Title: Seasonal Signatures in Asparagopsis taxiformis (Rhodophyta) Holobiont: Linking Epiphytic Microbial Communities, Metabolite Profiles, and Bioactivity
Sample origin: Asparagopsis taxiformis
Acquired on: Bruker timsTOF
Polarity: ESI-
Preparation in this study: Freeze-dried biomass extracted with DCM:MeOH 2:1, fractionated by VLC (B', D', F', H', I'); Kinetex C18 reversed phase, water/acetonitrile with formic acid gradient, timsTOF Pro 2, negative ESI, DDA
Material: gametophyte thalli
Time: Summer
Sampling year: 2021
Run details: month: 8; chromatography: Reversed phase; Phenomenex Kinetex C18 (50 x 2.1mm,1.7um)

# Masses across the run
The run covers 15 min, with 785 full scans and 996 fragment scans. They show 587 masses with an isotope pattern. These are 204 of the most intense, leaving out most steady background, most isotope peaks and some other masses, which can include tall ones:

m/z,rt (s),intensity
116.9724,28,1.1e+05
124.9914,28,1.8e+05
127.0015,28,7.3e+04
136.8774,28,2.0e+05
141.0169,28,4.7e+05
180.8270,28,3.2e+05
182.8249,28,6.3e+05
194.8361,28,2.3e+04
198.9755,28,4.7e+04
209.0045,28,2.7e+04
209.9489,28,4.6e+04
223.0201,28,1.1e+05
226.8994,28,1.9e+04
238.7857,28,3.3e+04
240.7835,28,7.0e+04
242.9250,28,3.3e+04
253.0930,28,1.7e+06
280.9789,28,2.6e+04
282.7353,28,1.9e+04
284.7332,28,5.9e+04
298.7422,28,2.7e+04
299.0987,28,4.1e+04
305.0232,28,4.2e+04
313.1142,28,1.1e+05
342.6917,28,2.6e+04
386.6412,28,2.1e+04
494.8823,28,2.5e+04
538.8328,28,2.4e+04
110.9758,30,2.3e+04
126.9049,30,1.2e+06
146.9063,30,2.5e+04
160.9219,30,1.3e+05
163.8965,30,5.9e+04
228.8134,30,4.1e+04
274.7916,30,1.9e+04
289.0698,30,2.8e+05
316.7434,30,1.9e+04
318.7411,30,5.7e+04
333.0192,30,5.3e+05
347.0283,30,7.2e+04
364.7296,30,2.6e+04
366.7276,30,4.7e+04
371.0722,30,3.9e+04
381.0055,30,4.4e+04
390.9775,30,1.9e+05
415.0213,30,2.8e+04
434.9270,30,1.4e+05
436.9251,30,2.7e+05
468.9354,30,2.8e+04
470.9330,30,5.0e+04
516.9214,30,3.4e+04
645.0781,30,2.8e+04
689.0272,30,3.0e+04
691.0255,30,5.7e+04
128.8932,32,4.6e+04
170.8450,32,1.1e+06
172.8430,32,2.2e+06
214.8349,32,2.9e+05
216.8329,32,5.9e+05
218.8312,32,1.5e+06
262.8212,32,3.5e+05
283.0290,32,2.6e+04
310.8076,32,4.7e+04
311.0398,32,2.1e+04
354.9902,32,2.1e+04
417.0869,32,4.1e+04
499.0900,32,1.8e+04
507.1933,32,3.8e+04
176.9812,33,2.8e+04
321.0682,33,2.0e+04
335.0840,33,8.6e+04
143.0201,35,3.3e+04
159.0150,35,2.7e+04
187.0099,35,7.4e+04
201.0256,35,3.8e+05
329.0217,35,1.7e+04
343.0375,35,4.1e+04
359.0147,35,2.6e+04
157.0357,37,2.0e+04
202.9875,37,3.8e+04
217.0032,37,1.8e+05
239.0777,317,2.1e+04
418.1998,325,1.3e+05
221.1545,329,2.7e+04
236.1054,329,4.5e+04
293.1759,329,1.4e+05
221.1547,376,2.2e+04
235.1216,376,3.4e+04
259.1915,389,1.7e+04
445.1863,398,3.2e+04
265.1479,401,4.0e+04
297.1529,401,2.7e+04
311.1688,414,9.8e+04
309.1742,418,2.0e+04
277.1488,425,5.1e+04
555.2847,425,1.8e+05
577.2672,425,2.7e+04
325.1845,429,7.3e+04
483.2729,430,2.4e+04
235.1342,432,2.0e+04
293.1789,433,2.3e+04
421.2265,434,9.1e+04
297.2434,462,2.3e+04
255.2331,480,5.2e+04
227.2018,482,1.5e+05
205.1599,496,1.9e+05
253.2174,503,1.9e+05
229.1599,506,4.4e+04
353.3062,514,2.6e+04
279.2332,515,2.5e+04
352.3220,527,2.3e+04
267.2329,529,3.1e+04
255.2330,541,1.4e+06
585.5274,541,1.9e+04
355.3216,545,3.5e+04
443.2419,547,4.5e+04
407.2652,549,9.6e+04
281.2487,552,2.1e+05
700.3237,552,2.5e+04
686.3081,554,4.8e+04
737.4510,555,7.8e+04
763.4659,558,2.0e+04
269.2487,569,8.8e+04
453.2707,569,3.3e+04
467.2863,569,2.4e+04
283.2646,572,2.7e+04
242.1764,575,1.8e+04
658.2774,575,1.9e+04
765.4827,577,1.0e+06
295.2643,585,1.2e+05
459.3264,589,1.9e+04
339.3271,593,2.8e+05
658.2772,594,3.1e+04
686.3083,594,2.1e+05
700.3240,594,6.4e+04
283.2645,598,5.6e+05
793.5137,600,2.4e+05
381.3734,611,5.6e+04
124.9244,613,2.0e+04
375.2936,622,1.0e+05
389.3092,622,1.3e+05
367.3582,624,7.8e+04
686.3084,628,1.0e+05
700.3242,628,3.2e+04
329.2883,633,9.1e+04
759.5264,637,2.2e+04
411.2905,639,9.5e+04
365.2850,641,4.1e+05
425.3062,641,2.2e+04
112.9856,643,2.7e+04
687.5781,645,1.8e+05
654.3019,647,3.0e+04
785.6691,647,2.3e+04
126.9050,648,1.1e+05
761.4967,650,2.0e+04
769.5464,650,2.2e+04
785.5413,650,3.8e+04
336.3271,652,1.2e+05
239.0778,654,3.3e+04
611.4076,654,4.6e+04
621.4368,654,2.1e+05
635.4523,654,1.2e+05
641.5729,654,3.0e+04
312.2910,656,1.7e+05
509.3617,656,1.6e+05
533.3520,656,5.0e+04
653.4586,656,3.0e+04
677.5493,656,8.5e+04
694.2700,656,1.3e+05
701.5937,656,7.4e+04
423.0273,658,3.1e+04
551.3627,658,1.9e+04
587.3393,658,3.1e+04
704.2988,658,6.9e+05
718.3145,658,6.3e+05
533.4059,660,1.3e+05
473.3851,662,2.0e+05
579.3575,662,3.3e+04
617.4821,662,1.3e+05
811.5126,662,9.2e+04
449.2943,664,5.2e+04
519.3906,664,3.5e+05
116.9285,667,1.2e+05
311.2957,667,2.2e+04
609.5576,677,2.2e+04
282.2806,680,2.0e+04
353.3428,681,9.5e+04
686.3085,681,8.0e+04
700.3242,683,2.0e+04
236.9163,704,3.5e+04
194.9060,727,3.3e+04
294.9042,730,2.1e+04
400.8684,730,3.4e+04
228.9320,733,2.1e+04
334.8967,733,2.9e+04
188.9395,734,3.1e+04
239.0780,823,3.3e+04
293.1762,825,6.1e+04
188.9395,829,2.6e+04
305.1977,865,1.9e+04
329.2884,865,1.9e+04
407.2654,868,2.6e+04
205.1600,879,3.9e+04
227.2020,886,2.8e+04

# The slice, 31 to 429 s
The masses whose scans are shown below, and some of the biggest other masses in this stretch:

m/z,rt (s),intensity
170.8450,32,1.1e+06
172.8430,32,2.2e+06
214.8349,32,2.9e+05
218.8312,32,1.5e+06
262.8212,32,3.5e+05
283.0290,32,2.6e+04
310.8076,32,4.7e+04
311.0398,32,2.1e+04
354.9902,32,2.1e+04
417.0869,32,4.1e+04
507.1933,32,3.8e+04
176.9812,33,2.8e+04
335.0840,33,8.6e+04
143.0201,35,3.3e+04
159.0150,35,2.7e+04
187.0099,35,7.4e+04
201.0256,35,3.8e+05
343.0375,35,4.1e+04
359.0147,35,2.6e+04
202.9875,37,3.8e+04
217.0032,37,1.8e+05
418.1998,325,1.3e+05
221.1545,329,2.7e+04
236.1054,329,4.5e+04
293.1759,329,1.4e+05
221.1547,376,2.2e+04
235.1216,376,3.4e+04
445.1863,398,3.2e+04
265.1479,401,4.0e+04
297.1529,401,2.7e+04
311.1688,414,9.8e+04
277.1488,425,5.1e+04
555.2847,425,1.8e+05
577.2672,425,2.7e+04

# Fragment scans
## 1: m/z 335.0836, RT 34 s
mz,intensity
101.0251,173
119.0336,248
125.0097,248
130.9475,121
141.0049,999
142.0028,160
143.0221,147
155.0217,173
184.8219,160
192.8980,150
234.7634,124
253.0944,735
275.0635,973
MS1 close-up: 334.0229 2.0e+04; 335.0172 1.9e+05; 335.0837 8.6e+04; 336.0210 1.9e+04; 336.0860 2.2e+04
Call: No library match. Candidate ion formulas, none certain: C10H15N4O9-, score 0.10. The spectrum may be mixed.

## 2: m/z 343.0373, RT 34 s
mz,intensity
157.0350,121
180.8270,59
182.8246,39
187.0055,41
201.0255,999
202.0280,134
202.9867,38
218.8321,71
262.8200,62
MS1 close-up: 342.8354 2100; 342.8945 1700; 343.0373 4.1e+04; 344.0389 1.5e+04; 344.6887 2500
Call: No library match. No formula scored well.

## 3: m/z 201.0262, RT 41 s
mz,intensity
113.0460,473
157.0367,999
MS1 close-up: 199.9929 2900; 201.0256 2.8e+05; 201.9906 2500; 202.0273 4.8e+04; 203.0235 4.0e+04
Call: Best ion formula, uncertain: C5H5N4O5-. A better scan would help confirm this.
Assigned peaks: 157.0367 C4H5N4O3- loss of CO2

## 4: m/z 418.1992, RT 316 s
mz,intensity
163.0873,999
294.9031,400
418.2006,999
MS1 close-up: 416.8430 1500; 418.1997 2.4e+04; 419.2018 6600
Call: Best ion formula, uncertain: C22H24N7O2-. A better scan would help confirm this.
Assigned peaks: 163.0873 C9H11N2O- | 418.2006 precursor

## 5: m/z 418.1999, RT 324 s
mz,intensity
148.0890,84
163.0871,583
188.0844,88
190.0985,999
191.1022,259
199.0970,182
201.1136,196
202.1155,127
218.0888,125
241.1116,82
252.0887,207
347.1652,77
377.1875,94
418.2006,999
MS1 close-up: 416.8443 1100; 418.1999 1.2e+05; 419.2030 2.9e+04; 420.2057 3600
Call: Likely formula C22H25N7O2 ([M-H]-, ion C22H24N7O2-).
Assigned peaks: 148.0890 C8H10N3- | 163.0871 C9H11N2O- | 190.0985 C10H12N3O- | 252.0887 C13H10N5O- | 418.2006 precursor

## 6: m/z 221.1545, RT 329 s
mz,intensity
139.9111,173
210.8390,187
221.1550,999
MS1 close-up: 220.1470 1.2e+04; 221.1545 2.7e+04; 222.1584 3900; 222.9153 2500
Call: Ion formula C14H21O2-; adduct and structure open. May be an in-source fragment.

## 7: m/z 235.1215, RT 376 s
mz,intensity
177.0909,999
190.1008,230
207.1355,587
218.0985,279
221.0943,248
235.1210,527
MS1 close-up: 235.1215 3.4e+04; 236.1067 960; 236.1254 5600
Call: Best ion formula, uncertain: C11H15N4O2-. A better scan would help confirm this.

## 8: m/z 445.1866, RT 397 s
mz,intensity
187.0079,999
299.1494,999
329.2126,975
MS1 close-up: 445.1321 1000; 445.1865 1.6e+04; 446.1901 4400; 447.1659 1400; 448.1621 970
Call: Best ion formula, uncertain: C24H29O8-.
Assigned peaks: 299.1494 C15H23O6- | 329.2126 C21H29O3-

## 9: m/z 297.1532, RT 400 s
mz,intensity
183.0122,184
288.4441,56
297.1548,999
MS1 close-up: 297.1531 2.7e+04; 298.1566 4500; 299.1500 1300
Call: Likely formula C16H26O3S ([M-H]-, ion C16H25O3S-). Likely class: Benzene and substituted derivatives. A better scan would help confirm this.
Assigned peaks: 183.0122 C8H7O3S- | 297.1548 precursor
Structure candidates for C16H26O3S [M-H]-, most likely first: 4-decan-3-ylbenzenesulfonic acid, CCCCCCCC(CC)c1ccc(S(=O)(=O)O)cc1 17% | 4-decan-2-ylbenzenesulfonic acid, CCCCCCCCC(C)c1ccc(S(=O)(=O)O)cc1 6% | 4-decylbenzenesulfonic acid, CCCCCCCCCCc1ccc(S(=O)(=O)O)cc1 4% | 4-decan-5-ylbenzenesulfonic acid, CCCCCC(CCCC)c1ccc(S(=O)(=O)O)cc1 4% | C10-LAS, CCCCCCC(CCC)c1ccc(S(=O)(=O)O)cc1 3% | something else 66%

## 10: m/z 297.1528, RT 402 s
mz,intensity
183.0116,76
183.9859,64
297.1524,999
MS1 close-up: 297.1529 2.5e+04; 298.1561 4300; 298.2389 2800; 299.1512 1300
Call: Likely formula C16H26O3S ([M-H]-, ion C16H25O3S-). Likely class: Benzene and substituted derivatives. A better scan would help confirm this.
Assigned peaks: 183.0116 C8H7O3S- | 297.1524 precursor
Structure candidates for C16H26O3S [M-H]-, most likely first: 4-decan-3-ylbenzenesulfonic acid, CCCCCCCC(CC)c1ccc(S(=O)(=O)O)cc1 17% | 4-decan-2-ylbenzenesulfonic acid, CCCCCCCCC(C)c1ccc(S(=O)(=O)O)cc1 6% | 4-decylbenzenesulfonic acid, CCCCCCCCCCc1ccc(S(=O)(=O)O)cc1 4% | 4-decan-5-ylbenzenesulfonic acid, CCCCCC(CCCC)c1ccc(S(=O)(=O)O)cc1 4% | C10-LAS, CCCCCCC(CCC)c1ccc(S(=O)(=O)O)cc1 3% | something else 66%

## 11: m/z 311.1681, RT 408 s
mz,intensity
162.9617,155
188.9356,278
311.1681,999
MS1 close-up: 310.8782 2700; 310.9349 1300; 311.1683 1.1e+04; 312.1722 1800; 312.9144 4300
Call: Ion formula C17H27O3S-; adduct and structure open. A better scan would help confirm this.

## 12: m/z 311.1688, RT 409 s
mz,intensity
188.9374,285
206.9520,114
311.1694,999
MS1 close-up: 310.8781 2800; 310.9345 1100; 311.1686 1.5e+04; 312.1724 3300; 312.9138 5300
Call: Ion formula C17H27O3S-; adduct and structure open. A better scan would help confirm this.

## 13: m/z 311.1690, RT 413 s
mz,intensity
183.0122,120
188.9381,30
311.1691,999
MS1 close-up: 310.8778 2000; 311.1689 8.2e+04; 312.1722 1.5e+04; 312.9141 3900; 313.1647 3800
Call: Likely formula C17H28O3S ([M-H]-, ion C17H27O3S-).
Assigned peaks: 183.0122 C8H7O3S- | 311.1691 precursor
Structure candidates for C17H28O3S [M-H]-, most likely first: 4-undecan-3-ylbenzenesulfonic acid, CCCCCCCCC(CC)c1ccc(S(=O)(=O)O)cc1 14% | 4-undecylbenzenesulfonic acid, CCCCCCCCCCCc1ccc(S(=O)(=O)O)cc1 11% | C11-LAS, CCCCCCC(CCCC)c1ccc(S(=O)(=O)O)cc1 6% | 4-undecan-6-ylbenzenesulfonic acid, CCCCCC(CCCCC)c1ccc(S(=O)(=O)O)cc1 4% | 4-undecan-4-ylbenzenesulfonic acid, CCCCCCCC(CCC)c1ccc(S(=O)(=O)O)cc1 (in silico) 3% | something else 62%

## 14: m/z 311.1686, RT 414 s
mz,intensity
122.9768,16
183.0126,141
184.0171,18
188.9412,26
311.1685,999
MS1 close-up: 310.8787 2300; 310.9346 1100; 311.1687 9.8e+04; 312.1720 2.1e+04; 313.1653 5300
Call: Likely formula C17H28O3S ([M-H]-, ion C17H27O3S-).
Assigned peaks: 183.0126 C8H7O3S- | 311.1685 precursor
Structure candidates for C17H28O3S [M-H]-, most likely first: 4-undecan-3-ylbenzenesulfonic acid, CCCCCCCCC(CC)c1ccc(S(=O)(=O)O)cc1 37% | C11-LAS, CCCCCCC(CCCC)c1ccc(S(=O)(=O)O)cc1 13% | 4-undecylbenzenesulfonic acid, CCCCCCCCCCCc1ccc(S(=O)(=O)O)cc1 8% | 4-undecan-2-ylbenzenesulfonic acid, CCCCCCCCCC(C)c1ccc(S(=O)(=O)O)cc1 3% | something else 39%

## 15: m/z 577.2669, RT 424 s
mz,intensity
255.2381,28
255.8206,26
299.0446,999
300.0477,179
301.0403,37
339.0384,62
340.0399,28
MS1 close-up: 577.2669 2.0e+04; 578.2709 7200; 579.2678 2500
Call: Tentatively the lipid SQMG 16:0 (C25H48O11S, [M+Na-2H]-). Another ion of the same compound would help confirm this.
Assigned peaks: 299.0446 C9H15O9S- | 339.0384 C11H15O10S-

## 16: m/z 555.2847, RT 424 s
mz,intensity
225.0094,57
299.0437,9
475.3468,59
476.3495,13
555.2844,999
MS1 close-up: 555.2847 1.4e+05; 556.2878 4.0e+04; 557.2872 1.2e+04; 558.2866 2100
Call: Appears at about the same time as scan 15, and the two masses fit one molecule, C25H48O11S, as [M+Na-2H]- there and [M-H]- here. The ion is then C25H47O11S-.

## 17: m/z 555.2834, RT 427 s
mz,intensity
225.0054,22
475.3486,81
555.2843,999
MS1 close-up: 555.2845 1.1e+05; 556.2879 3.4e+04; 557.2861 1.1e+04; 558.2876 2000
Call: Elutes with scan 15, and the two masses fit one molecule, C25H48O11S, as [M+Na-2H]- there and [M-H]- here. That would make the ion C25H47O11S-.

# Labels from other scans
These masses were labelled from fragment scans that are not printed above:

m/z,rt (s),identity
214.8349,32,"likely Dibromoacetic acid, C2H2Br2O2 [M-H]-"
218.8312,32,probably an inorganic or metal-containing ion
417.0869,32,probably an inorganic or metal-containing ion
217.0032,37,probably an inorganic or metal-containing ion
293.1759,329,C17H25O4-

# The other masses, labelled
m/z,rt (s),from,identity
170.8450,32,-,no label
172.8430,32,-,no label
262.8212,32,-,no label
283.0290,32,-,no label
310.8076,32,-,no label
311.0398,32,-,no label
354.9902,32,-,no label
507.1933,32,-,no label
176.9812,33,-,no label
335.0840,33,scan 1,no label
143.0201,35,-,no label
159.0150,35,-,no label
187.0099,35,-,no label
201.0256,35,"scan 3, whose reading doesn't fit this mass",no label
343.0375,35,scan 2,no label
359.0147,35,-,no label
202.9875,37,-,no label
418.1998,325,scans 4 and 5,probably C22H25N7O2 [M-H]-
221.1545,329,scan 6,probably C14H21O2-
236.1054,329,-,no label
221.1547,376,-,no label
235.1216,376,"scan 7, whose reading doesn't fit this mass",no label
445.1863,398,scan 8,tentatively C24H29O8-
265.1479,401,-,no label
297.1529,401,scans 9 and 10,probably C16H26O3S [M-H]-
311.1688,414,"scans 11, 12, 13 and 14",probably C17H28O3S [M-H]-
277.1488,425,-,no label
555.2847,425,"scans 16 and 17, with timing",probably [M-H]- of the molecule that gives 577.2672 (tentatively SQMG 16:0)
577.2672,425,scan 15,"tentatively SQMG 16:0, C25H48O11S [M+Na-2H]-"

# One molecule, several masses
- At 425 s, 2 masses probably come from one molecule, tentatively SQMG 16:0 (C25H48O11S): 577.2672 [M+Na-2H]- and 555.2847 [M-H]-.